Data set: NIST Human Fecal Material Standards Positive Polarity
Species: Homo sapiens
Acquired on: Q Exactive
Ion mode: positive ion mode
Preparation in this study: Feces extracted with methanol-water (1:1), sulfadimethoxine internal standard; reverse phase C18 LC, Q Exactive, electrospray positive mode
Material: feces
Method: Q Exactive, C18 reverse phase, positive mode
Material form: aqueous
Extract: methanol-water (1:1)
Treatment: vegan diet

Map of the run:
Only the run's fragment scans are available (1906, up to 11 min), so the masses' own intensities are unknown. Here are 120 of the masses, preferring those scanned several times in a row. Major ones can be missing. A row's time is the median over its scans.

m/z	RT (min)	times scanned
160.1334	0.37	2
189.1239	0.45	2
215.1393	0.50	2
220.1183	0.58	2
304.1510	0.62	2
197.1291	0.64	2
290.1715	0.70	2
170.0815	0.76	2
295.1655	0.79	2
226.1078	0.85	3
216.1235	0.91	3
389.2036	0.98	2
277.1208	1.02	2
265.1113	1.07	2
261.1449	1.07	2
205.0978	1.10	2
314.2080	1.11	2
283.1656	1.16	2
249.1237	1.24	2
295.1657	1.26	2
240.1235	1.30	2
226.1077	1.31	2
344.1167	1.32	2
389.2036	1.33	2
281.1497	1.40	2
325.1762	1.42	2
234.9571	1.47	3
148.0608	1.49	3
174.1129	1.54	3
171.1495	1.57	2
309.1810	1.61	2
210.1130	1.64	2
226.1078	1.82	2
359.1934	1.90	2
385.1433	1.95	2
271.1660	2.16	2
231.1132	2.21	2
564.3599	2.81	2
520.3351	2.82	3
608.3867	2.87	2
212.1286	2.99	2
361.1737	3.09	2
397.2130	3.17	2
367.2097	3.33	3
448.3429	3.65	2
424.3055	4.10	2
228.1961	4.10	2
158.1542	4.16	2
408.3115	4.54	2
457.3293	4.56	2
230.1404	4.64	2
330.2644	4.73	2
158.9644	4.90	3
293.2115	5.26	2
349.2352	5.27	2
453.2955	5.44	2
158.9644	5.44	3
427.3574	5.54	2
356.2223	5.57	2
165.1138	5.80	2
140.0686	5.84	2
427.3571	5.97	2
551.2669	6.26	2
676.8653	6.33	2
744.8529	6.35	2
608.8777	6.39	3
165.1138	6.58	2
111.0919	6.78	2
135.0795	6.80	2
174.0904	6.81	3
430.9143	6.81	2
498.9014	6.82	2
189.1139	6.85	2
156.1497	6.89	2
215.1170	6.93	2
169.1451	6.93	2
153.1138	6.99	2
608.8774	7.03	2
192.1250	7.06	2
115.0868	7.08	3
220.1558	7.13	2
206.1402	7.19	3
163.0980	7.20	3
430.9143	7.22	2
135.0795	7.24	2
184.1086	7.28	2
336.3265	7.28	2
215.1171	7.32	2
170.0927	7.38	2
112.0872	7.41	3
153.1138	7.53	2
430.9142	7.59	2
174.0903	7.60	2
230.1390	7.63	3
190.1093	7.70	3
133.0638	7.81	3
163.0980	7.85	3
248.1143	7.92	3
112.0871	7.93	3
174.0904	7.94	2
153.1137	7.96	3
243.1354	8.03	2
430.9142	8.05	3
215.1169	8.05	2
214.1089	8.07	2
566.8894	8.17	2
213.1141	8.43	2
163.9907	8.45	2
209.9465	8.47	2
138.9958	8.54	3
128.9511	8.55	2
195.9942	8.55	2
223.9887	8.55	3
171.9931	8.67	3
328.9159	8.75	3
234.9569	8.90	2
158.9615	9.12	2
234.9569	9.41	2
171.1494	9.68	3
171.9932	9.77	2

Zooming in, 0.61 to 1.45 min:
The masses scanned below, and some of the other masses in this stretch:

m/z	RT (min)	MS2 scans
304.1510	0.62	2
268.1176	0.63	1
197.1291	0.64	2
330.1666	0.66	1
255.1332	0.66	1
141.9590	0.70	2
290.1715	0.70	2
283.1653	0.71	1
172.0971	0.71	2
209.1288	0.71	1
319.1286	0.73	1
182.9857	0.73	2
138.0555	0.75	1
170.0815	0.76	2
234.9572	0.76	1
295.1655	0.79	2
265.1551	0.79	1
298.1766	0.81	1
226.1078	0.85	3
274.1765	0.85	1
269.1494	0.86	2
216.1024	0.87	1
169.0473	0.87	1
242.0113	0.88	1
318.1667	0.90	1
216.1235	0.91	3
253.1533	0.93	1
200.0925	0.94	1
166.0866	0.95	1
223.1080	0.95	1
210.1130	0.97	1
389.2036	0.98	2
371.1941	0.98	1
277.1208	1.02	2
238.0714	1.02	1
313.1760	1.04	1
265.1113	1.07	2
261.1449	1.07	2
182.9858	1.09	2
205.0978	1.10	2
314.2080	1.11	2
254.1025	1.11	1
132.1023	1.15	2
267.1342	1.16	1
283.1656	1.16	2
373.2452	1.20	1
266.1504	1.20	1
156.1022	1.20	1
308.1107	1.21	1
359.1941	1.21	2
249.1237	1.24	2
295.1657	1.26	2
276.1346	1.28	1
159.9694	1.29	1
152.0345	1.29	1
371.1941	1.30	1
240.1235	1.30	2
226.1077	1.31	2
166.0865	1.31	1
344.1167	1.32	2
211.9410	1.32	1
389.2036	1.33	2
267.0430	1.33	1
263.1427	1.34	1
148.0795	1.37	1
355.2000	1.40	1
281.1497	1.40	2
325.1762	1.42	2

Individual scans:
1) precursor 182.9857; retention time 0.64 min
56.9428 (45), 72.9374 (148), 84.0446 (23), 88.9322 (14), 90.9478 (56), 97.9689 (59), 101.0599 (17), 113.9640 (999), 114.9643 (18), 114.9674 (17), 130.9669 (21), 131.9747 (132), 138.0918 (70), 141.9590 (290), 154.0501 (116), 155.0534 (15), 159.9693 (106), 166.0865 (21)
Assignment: Reads as inorganic or metal-containing ion.

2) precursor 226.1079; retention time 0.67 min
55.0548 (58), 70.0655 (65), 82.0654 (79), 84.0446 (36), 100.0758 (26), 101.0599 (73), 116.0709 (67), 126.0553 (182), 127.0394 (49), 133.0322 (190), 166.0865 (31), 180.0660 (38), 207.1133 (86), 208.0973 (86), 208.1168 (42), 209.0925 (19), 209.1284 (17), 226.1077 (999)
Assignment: Likely formula C11H15NO4 ([M+H]+, ion C11H16NO4+). This scan alone may not settle the call.
Annotated peaks:
- 226.1077 = C11H16NO4+ precursor
- 208.0973 = C11H14NO3+ (H2O lost)
- 180.0660 = C9H10NO3+ (C2H6O lost)
- 166.0865 = C9H12NO2+ (C2H4O2 lost)
- 127.0394 = C6H7O3+ (C5H9NO lost)
- 126.0553 = C6H8NO2+
- 116.0709 = C5H10NO2+
- 101.0599 = C5H9O2+
- 100.0758 = C5H10NO+
- 84.0446 = C4H6NO+
- 82.0654 = C5H8N+
- 70.0655 = C4H8N+
- 55.0548 = C4H7+

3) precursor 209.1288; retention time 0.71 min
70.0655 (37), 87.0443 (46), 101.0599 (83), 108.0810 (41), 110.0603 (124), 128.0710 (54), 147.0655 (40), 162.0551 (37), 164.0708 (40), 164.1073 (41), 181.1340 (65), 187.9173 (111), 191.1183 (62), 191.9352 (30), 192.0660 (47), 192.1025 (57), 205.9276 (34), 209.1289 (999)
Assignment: The ion is C11H17N2O2+.
Annotated peaks:
- 209.1289 = C11H17N2O2+ precursor
- 192.1025 = C11H14NO2+ (NH3 lost)
- 191.1183 = C11H15N2O+ (H2O lost)
- 181.1340 = C10H17N2O+ (CO lost)
- 164.1073 = C10H14NO+ (CH3NO lost)
- 164.0708 = C9H10NO2+ (C2H7N lost)
- 128.0710 = C6H10NO2+ (C5H7N lost)
- 110.0603 = C6H8NO+ (C5H9NO lost)
- 108.0810 = C7H10N+
- 101.0599 = C5H9O2+
- 87.0443 = C4H7O2+
- 70.0655 = C4H8N+

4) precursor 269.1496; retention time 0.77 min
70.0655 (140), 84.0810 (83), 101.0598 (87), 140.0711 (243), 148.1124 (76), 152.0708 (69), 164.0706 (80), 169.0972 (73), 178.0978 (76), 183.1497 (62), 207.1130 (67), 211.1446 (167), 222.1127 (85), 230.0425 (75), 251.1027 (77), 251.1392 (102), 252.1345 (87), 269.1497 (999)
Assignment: Best ion formula, uncertain: C13H21N2O4+. This scan alone may not settle the call.
Annotated peaks:
- 269.1497 = C13H21N2O4+ precursor
- 251.1392 = C13H19N2O3+ (H2O lost)
- 222.1127 = C12H16NO3+ (CH5NO lost)
- 211.1446 = C11H19N2O2+ (C2H2O2 lost)
- 207.1130 = C11H15N2O2+ (C2H6O2 lost)
- 183.1497 = C10H19N2O+ (C3H2O3 lost)
- 169.0972 = C8H13N2O2+
- 164.0706 = C9H10NO2+
- 152.0708 = C8H10NO2+
- 148.1124 = C10H14N+
- 140.0711 = C7H10NO2+
- 101.0598 = C5H9O2+
- 84.0810 = C5H10N+
- 70.0655 = C4H8N+

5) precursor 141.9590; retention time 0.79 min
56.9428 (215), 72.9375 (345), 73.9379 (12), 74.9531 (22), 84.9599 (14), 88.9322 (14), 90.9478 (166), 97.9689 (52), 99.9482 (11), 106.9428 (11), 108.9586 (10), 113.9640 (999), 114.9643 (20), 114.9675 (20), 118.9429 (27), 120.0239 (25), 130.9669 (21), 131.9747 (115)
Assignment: Reads as inorganic or metal-containing ion.

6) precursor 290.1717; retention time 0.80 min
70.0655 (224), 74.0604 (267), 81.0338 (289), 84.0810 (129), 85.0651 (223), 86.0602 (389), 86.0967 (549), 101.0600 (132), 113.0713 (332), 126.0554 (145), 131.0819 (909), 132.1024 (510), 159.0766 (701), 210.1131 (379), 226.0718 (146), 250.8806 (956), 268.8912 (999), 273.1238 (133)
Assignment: Likely formula C12H23N3O5 ([M+H]+, ion C12H24N3O5+).
Annotated peaks:
- 210.1131 = C11H16NO3+
- 159.0766 = C6H11N2O3+
- 132.1024 = C6H14NO2+
- 131.0819 = C5H11N2O2+
- 126.0554 = C6H8NO2+
- 113.0713 = C5H9N2O+
- 101.0600 = C5H9O2+
- 86.0967 = C5H12N+
- 86.0602 = C4H8NO+
- 85.0651 = C5H9O+
- 84.0810 = C5H10N+
- 81.0338 = C5H5O+
- 74.0604 = C3H8NO+
- 70.0655 = C4H8N+

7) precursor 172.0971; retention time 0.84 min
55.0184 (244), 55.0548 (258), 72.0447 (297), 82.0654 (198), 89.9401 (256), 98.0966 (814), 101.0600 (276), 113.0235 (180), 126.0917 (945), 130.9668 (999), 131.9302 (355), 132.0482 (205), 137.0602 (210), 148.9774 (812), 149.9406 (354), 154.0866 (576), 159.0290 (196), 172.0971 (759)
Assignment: Likely formula C8H13NO3 ([M+H]+, ion C8H14NO3+).
Annotated peaks:
- 172.0971 = C8H14NO3+ precursor
- 154.0866 = C8H12NO2+ (H2O lost)
- 137.0602 = C8H9O2+ (H2O + NH3 lost)
- 126.0917 = C7H12NO+ (CH2O2 lost)
- 113.0235 = C5H5O3+ (C3H9N lost)
- 101.0600 = C5H9O2+ (C3H5NO lost)
- 98.0966 = C6H12N+ (C2H2O3 lost)
- 82.0654 = C5H8N+ (C3H6O3 lost)
- 72.0447 = C3H6NO+
- 55.0548 = C4H7+
- 55.0184 = C3H3O+

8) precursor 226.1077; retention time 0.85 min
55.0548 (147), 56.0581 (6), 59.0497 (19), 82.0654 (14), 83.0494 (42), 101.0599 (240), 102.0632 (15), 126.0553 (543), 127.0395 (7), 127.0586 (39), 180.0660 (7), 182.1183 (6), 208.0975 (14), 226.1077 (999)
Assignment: Best ion formula, uncertain: C11H16NO4+.
Chance of each structure for C11H15NO4 [M+H]+:
- 0.35 5-(3-hydroxy-2-methyl-4-oxo-1-pyridinyl)pentanoic acid, Cc1c(O)c(=O)ccn1CCCCC(=O)O
- 0.65 not listed
Annotated peaks:
- 226.1077 = C11H16NO4+ precursor
- 126.0553 = C6H8NO2+
- 101.0599 = C5H9O2+
- 83.0494 = C5H7O+
- 55.0548 = C4H7+

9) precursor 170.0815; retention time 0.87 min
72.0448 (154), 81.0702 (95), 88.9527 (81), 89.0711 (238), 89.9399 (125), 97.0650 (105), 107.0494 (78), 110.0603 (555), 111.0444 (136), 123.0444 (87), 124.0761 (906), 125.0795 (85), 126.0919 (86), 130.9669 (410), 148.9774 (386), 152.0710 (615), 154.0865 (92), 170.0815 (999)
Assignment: The ion is C8H12NO3+.
Annotated peaks:
- 170.0815 = C8H12NO3+ precursor
- 152.0710 = C8H10NO2+ (H2O lost)
- 126.0919 = C7H12NO+ (CO2 lost)
- 124.0761 = C7H10NO+ (CH2O2 lost)
- 123.0444 = C7H7O2+ (CH5NO lost)
- 111.0444 = C6H7O2+ (C2H5NO lost)
- 110.0603 = C6H8NO+ (C2H4O2 lost)
- 107.0494 = C7H7O+ (CH5NO2 lost)
- 97.0650 = C6H9O+ (C2H3NO2 lost)
- 81.0702 = C6H9+ (C2H3NO3 lost)
- 72.0448 = C3H6NO+ (C5H6O2 lost)

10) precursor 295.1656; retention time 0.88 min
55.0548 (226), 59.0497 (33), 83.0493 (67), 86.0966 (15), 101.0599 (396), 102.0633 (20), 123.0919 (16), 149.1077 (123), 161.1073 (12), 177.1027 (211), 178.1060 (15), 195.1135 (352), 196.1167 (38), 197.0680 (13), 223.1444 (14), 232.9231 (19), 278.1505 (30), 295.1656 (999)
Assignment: The ion is C15H23N2O4+.
Annotated peaks:
- 295.1656 = C15H23N2O4+ precursor
- 195.1135 = C10H15N2O2+
- 177.1027 = C10H13N2O+
- 149.1077 = C9H13N2+
- 123.0919 = C7H11N2+
- 101.0599 = C5H9O2+
- 83.0493 = C5H7O+
- 59.0497 = C3H7O+
- 55.0548 = C4H7+

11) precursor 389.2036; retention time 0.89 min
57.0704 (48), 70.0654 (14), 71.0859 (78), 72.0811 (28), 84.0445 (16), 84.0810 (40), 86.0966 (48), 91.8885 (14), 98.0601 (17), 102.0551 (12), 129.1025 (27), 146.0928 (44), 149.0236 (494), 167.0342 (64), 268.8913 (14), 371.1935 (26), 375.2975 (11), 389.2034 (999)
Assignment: Likely formula C16H28N4O7 ([M+H]+, ion C16H29N4O7+). This scan alone may not settle the call.
Chance of each structure for C16H28N4O7 [M+H]+:
- 0.16 Glu-Gln-Leu, CC(C)CC(NC(=O)C(CCC(N)=O)NC(=O)C(N)CCC(=O)O)C(=O)O
- 0.06 Gln-Glu-Leu, CC(C)CC(NC(=O)C(CCC(=O)O)NC(=O)C(N)CCC(N)=O)C(=O)O
- 0.03 Glu-Gln-Ile, CCC(C)C(NC(=O)C(CCC(N)=O)NC(=O)C(N)CCC(=O)O)C(=O)O
- 0.75 not listed
Annotated peaks:
- 389.2034 = C16H29N4O7+ precursor
- 371.1935 = C16H27N4O6+ (H2O lost)
- 167.0342 = C8H7O4+
- 149.0236 = C8H5O3+
- 146.0928 = C5H12N3O2+
- 129.1025 = C6H13N2O+
- 86.0966 = C5H12N+
- 84.0810 = C5H10N+
- 72.0811 = C4H10N+
- 71.0859 = C5H11+
- 57.0704 = C4H9+

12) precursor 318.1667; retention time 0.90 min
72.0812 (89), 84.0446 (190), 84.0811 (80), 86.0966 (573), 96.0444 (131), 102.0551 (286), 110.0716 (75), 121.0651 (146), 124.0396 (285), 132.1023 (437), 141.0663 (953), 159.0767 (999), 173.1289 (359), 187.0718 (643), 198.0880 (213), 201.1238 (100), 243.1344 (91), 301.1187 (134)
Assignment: [M+H]+ of C13H23N3O6; a weak lead is Gly-Glu-Leu, CC(C)CC(NC(=O)C(CCC(=O)O)NC(=O)CN)C(=O)O or something close to it. Class: Carboxylic acids and derivatives.
Chance of each structure for C13H23N3O6 [M+H]+:
- 0.33 Gly-Glu-Leu, CC(C)CC(NC(=O)C(CCC(=O)O)NC(=O)CN)C(=O)O
- 0.09 Gly-Glu-Ile, CCC(C)C(NC(=O)C(CCC(=O)O)NC(=O)CN)C(=O)O
- 0.58 not listed
Annotated peaks:
- 243.1344 = C11H19N2O4+ (C2H5NO2 lost)
- 201.1238 = C9H17N2O3+
- 198.0880 = C8H12N3O3+
- 187.0718 = C7H11N2O4+
- 173.1289 = C8H17N2O2+
- 159.0767 = C6H11N2O3+
- 141.0663 = C6H9N2O2+
- 132.1023 = C6H14NO2+
- 124.0396 = C6H6NO2+
- 121.0651 = C8H9O+
- 110.0716 = C5H8N3+
- 102.0551 = C4H8NO2+
- 96.0444 = C5H6NO+
- 86.0966 = C5H12N+
- 84.0811 = C5H10N+
- 84.0446 = C4H6NO+
- 72.0812 = C4H10N+

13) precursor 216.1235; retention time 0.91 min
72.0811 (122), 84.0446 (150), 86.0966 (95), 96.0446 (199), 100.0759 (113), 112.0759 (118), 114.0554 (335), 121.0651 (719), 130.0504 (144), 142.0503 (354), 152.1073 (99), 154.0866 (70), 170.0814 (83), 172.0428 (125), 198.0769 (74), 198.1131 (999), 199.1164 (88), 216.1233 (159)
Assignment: Likely formula C10H17NO4 ([M+H]+, ion C10H18NO4+).
Chance of each structure for C10H17NO4 [M+H]+:
- 0.42 CC(C)(O)CCN1C(=O)CCC1C(=O)O
- 0.58 not listed
Annotated peaks:
- 216.1233 = C10H18NO4+ precursor
- 198.1131 = C10H16NO3+ (H2O lost)
- 170.0814 = C8H12NO3+ (C2H6O lost)
- 154.0866 = C8H12NO2+ (C2H6O2 lost)
- 152.1073 = C9H14NO+ (CH2O2 + H2O lost)
- 142.0503 = C6H8NO3+ (C4H10O lost)
- 130.0504 = C5H8NO3+ (C5H10O lost)
- 121.0651 = C8H9O+
- 114.0554 = C5H8NO2+
- 112.0759 = C6H10NO+
- 100.0759 = C5H10NO+
- 96.0446 = C5H6NO+
- 86.0966 = C5H12N+
- 84.0446 = C4H6NO+
- 72.0811 = C4H10N+

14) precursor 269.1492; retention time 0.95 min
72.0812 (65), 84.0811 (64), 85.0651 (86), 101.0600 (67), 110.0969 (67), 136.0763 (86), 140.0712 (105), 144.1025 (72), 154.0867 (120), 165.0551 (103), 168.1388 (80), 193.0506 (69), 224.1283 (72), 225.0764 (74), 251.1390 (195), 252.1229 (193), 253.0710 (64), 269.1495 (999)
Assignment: Neutral losses: NH3 to 252.1229, H2O to 251.1390, CH3NO to 224.1283. Tentative formulas, best first: C13H21N2O4+ 0.90. The first would be C13H20N2O4 as [M+H]+. Under C13H21N2O4+: peaks explained: 252.1229 C13H18NO4+, 251.1390 C13H19N2O3+, 224.1283 C12H18NO3+, 168.1388 C10H18NO+, 165.0551 C9H9O3+, 154.0867 C8H12NO2+, 144.1025 C7H14NO2+, 140.0712 C7H10NO2+, 136.0763 C8H10NO+, 110.0969 C7H12N+, 101.0600 C5H9O2+, 85.0651 C5H9O+, 84.0811 C5H10N+, 72.0812 C4H10N+. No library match.

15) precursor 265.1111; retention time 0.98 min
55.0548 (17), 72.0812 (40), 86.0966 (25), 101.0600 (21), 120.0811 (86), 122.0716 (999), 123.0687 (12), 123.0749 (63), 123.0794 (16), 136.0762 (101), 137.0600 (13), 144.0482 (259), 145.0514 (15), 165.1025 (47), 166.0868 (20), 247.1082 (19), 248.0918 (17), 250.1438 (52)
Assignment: The ion is C12H17N4OS+. Class: Diazines.
Annotated peaks:
- 165.1025 = C9H13N2O+
- 144.0482 = C6H10NOS+
- 136.0762 = C8H10NO+
- 122.0716 = C6H8N3+
- 120.0811 = C8H10N+

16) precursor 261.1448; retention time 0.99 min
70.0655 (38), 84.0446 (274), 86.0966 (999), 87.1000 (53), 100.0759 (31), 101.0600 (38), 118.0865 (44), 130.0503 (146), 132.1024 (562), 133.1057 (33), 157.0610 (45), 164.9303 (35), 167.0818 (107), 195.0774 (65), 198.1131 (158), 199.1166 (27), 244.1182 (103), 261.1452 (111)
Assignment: [M+H]+ of C11H20N2O5. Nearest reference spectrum gamma-Glutamylleucine, O=C(O)C(CC(C)C)NC(=O)CCC(N)C(=O)O; the fit is partial, so an isomer is as likely. Belongs to Carboxylic acids and derivatives.
Annotated peaks:
- 261.1452 = C11H21N2O5+ precursor
- 244.1182 = C11H18NO5+ (NH3 lost)
- 198.1131 = C10H16NO3+ (CH5NO2 lost)
- 132.1024 = C6H14NO2+
- 130.0503 = C5H8NO3+
- 86.0966 = C5H12N+
- 84.0446 = C4H6NO+

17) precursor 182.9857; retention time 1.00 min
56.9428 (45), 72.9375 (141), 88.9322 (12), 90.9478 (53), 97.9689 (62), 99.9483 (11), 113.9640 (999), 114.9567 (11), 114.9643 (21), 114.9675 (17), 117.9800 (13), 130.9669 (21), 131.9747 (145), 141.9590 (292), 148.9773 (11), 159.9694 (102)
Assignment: Reads as inorganic or metal-containing ion.

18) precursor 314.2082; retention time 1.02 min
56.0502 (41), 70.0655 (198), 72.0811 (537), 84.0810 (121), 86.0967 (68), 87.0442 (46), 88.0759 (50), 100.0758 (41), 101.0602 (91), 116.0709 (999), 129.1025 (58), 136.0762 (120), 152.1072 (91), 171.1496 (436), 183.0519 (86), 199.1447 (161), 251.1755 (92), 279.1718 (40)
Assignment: [M+H]+ of C15H27N3O4; a weak lead is Val-Val-Pro, CC(C)C(N)C(=O)NC(C(=O)N1CCCC1C(=O)O)C(C)C or something close to it. Class: Carboxylic acids and derivatives.
Annotated peaks:
- 279.1718 = C15H23N2O3+ (H2O + NH3 lost)
- 251.1755 = C14H23N2O2+ (CH5NO2 lost)
- 199.1447 = C10H19N2O2+
- 171.1496 = C9H19N2O+
- 152.1072 = C9H14NO+
- 136.0762 = C8H10NO+
- 129.1025 = C6H13N2O+
- 116.0709 = C5H10NO2+
- 101.0602 = C5H9O2+
- 100.0758 = C5H10NO+
- 88.0759 = C4H10NO+
- 87.0442 = C4H7O2+
- 86.0967 = C5H12N+
- 84.0810 = C5H10N+
- 72.0811 = C4H10N+
- 70.0655 = C4H8N+
- 56.0502 = C3H6N+

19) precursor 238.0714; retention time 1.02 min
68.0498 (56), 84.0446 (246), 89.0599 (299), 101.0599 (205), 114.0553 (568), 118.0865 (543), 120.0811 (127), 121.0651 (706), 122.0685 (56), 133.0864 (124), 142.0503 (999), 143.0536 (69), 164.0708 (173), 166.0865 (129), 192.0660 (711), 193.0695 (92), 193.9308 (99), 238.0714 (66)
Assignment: The ion is C11H12NO5+. Class: Carboxylic acids and derivatives.
Annotated peaks:
- 238.0714 = C11H12NO5+ precursor
- 192.0660 = C10H10NO3+ (CH2O2 lost)
- 166.0865 = C9H12NO2+ (C2O3 lost)
- 164.0708 = C9H10NO2+ (C2H2O3 lost)
- 142.0503 = C6H8NO3+ (C5H4O2 lost)
- 121.0651 = C8H9O+
- 120.0811 = C8H10N+
- 114.0553 = C5H8NO2+
- 101.0599 = C5H9O2+
- 84.0446 = C4H6NO+
- 68.0498 = C4H6N+

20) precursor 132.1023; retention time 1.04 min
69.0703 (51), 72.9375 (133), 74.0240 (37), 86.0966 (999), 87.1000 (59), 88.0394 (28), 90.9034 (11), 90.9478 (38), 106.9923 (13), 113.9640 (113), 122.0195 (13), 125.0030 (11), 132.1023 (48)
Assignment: Likely formula C6H13NO2 ([M+H]+, ion C6H14NO2+). Class: Carboxylic acids and derivatives.
Chance of each structure for C6H13NO2 [M+H]+:
- 0.17 Leucine, CC(C)CC(N)C(=O)O
- 0.12 Isoleucine, CCC(C)C(N)C(=O)O
- 0.05 Norleucine, CCCCC(N)C(=O)O
- 0.66 not listed
Annotated peaks:
- 132.1023 = C6H14NO2+ precursor
- 86.0966 = C5H12N+ (CH2O2 lost)
- 69.0703 = C5H9+ (CH5NO2 lost)

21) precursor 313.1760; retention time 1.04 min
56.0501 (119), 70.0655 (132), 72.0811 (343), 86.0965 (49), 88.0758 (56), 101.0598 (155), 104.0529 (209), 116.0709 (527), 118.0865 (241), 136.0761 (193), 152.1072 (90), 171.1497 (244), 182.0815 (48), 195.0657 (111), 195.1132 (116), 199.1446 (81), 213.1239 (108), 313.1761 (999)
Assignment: The ion is C15H25N2O5+. This ion alone may not settle the call.
Annotated peaks:
- 313.1761 = C15H25N2O5+ precursor
- 213.1239 = C10H17N2O3+
- 199.1446 = C10H19N2O2+
- 195.1132 = C10H15N2O2+
- 195.0657 = C10H11O4+
- 182.0815 = C9H12NO3+
- 171.1497 = C9H19N2O+
- 152.1072 = C9H14NO+
- 136.0761 = C8H10NO+
- 118.0865 = C5H12NO2+
- 116.0709 = C5H10NO2+
- 101.0598 = C5H9O2+
- 88.0758 = C4H10NO+
- 86.0965 = C5H12N+
- 72.0811 = C4H10N+
- 70.0655 = C4H8N+
- 56.0501 = C3H6N+

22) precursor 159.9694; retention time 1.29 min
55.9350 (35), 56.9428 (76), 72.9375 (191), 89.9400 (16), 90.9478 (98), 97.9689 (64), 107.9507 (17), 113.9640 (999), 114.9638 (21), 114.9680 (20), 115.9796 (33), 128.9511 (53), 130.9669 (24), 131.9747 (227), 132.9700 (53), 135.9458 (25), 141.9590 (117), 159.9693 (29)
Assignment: Reads as inorganic or metal-containing ion.

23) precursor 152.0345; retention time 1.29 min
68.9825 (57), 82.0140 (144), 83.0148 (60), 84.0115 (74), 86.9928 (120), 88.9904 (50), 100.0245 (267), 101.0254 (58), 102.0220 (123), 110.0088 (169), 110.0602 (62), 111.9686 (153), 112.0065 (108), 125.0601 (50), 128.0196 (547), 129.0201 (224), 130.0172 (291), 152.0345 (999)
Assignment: Formula: undetermined. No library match.

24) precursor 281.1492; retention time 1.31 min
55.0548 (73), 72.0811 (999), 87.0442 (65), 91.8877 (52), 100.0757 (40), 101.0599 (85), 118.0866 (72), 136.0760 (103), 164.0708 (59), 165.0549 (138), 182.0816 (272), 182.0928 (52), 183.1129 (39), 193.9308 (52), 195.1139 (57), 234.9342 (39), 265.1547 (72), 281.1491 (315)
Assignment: Likely Val-Tyr, CC(C)C(N)C(=O)NC(Cc1ccc(O)cc1)C(=O)O or a close isomer (C14H20N2O4, [M+H]+). Class: Carboxylic acids and derivatives.
Annotated peaks:
- 281.1491 = C14H21N2O4+ precursor
- 195.1139 = C10H15N2O2+ (C4H6O2 lost)
- 182.0816 = C9H12NO3+ (C5H9NO lost)
- 165.0549 = C9H9O3+
- 164.0708 = C9H10NO2+
- 136.0760 = C8H10NO+
- 118.0866 = C5H12NO2+
- 101.0599 = C5H9O2+
- 87.0442 = C4H7O2+
- 72.0811 = C4H10N+
- 55.0548 = C4H7+

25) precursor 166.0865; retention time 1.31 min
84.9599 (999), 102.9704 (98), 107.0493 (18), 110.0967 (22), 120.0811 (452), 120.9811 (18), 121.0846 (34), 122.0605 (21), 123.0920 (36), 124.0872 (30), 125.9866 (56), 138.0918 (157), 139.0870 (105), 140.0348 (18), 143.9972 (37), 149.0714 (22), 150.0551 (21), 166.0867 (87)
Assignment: The ion is C9H12NO2+. Much of the strong signal is not assigned to this ion.

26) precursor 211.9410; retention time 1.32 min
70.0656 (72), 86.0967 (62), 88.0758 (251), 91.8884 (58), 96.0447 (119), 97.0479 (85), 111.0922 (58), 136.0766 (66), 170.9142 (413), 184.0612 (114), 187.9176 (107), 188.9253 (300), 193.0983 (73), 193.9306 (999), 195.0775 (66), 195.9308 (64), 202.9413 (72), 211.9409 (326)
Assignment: Reads as inorganic or metal-containing ion. This scan alone may not settle the call.

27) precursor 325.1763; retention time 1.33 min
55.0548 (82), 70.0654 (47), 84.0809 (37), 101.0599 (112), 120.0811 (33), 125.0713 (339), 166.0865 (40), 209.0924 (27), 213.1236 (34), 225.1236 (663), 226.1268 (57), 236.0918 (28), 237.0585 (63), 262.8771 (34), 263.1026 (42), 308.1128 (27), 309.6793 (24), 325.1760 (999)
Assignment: Best ion formula, uncertain: C16H25N2O5+. This scan alone may not settle the call.
Annotated peaks:
- 325.1760 = C16H25N2O5+ precursor
- 263.1026 = C13H15N2O4+
- 236.0918 = C12H14NO4+ (C4H11NO lost)
- 225.1236 = C11H17N2O3+
- 213.1236 = C10H17N2O3+
- 209.0924 = C10H13N2O3+
- 166.0865 = C9H12NO2+
- 125.0713 = C6H9N2O+
- 120.0811 = C8H10N+
- 101.0599 = C5H9O2+
- 84.0809 = C5H10N+
- 70.0654 = C4H8N+
- 55.0548 = C4H7+

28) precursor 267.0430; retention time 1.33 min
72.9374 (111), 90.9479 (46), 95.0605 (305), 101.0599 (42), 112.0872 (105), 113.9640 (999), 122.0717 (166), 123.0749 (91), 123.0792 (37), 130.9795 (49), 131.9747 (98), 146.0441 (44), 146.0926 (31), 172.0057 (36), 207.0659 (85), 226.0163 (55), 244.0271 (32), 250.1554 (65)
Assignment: Probably not a sample metabolite as such: iron adduct ion, FeC10H15N2O3+.

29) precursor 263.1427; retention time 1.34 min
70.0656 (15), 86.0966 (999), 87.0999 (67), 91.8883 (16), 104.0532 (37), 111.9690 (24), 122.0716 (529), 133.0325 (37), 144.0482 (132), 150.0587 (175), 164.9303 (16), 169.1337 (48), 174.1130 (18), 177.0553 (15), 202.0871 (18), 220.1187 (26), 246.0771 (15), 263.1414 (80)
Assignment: Likely Leu-met, CSCCC(NC(=O)C(N)CC(C)C)C(=O)O or a close isomer (C11H22N2O3S, [M+H]+). Class: Carboxylic acids and derivatives.
Chance of each structure for C11H22N2O3S [M+H]+:
- 0.43 Leu-met, CSCCC(NC(=O)C(N)CC(C)C)C(=O)O
- 0.08 H-Ile-Met-OH, CCC(C)C(N)C(=O)NC(CCSC)C(=O)O
- 0.49 not listed
Annotated peaks:
- 263.1414 = C11H23N2O3S+ precursor
- 169.1337 = C9H17N2O+ (C2H6O2S lost)
- 150.0587 = C5H12NO2S+
- 144.0482 = C6H10NOS+
- 86.0966 = C5H12N+

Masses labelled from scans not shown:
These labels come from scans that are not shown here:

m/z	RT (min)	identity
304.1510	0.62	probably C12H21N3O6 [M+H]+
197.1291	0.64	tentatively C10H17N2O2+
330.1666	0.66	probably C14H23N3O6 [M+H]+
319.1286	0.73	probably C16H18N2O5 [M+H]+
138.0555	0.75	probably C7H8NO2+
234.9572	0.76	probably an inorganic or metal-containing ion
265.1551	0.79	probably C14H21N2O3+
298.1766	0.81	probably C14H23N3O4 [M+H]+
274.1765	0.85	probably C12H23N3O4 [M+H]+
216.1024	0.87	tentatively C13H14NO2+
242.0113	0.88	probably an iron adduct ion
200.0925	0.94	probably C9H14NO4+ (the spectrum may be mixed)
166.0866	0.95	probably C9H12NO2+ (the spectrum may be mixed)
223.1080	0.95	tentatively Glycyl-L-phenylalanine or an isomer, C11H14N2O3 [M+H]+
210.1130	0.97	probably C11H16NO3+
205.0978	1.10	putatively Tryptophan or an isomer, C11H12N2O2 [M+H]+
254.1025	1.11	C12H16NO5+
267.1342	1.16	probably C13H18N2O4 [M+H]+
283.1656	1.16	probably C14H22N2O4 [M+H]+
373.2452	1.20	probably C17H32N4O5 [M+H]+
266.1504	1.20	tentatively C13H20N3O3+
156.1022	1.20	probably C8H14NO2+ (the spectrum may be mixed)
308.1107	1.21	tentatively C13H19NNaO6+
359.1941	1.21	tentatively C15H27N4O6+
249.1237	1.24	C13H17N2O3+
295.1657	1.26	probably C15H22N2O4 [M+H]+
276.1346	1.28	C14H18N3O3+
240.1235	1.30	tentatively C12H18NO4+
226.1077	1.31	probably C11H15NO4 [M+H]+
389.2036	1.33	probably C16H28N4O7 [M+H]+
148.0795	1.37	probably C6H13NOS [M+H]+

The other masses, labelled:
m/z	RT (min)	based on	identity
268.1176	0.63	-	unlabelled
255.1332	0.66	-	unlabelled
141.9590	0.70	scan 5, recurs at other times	probably an inorganic or metal-containing ion (perhaps background, or a peak's tail)
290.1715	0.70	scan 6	probably C12H23N3O5 [M+H]+
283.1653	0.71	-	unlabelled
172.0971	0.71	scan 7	probably C8H13NO3 [M+H]+
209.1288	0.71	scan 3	C11H17N2O2+
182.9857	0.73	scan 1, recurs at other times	probably an inorganic or metal-containing ion (perhaps background, or a peak's tail)
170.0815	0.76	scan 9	C8H12NO3+
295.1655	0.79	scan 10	C15H23N2O4+
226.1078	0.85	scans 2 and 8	probably C11H15NO4 [M+H]+
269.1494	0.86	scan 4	tentatively C13H21N2O4+
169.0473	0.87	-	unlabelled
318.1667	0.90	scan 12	tentatively Gly-Glu-Leu or an isomer, C13H23N3O6 [M+H]+
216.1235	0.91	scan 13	probably C10H17NO4 [M+H]+
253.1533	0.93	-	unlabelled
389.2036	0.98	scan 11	probably C16H28N4O7 [M+H]+
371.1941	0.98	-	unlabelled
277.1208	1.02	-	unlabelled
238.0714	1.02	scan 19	C11H12NO5+
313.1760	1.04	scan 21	probably C15H25N2O5+
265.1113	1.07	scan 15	C12H17N4OS+
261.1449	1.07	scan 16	tentatively gamma-Glutamylleucine or an isomer, C11H20N2O5 [M+H]+
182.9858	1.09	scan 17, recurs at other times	probably an inorganic or metal-containing ion (perhaps background, or a peak's tail)
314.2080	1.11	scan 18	tentatively Val-Val-Pro or an isomer, C15H27N3O4 [M+H]+
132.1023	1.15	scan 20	probably C6H13NO2 [M+H]+
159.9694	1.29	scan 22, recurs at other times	probably an inorganic or metal-containing ion (perhaps background, or a peak's tail)
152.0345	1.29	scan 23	unlabelled
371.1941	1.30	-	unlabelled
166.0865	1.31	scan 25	probably C9H12NO2+ (the spectrum may be mixed)
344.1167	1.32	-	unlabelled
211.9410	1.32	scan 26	probably an inorganic or metal-containing ion
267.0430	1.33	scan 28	probably an iron adduct ion
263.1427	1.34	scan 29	likely Leu-met or an isomer, C11H22N2O3S [M+H]+
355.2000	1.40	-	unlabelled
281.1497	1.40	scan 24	likely Val-Tyr or an isomer, C14H20N2O4 [M+H]+
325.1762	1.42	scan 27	tentatively C16H25N2O5+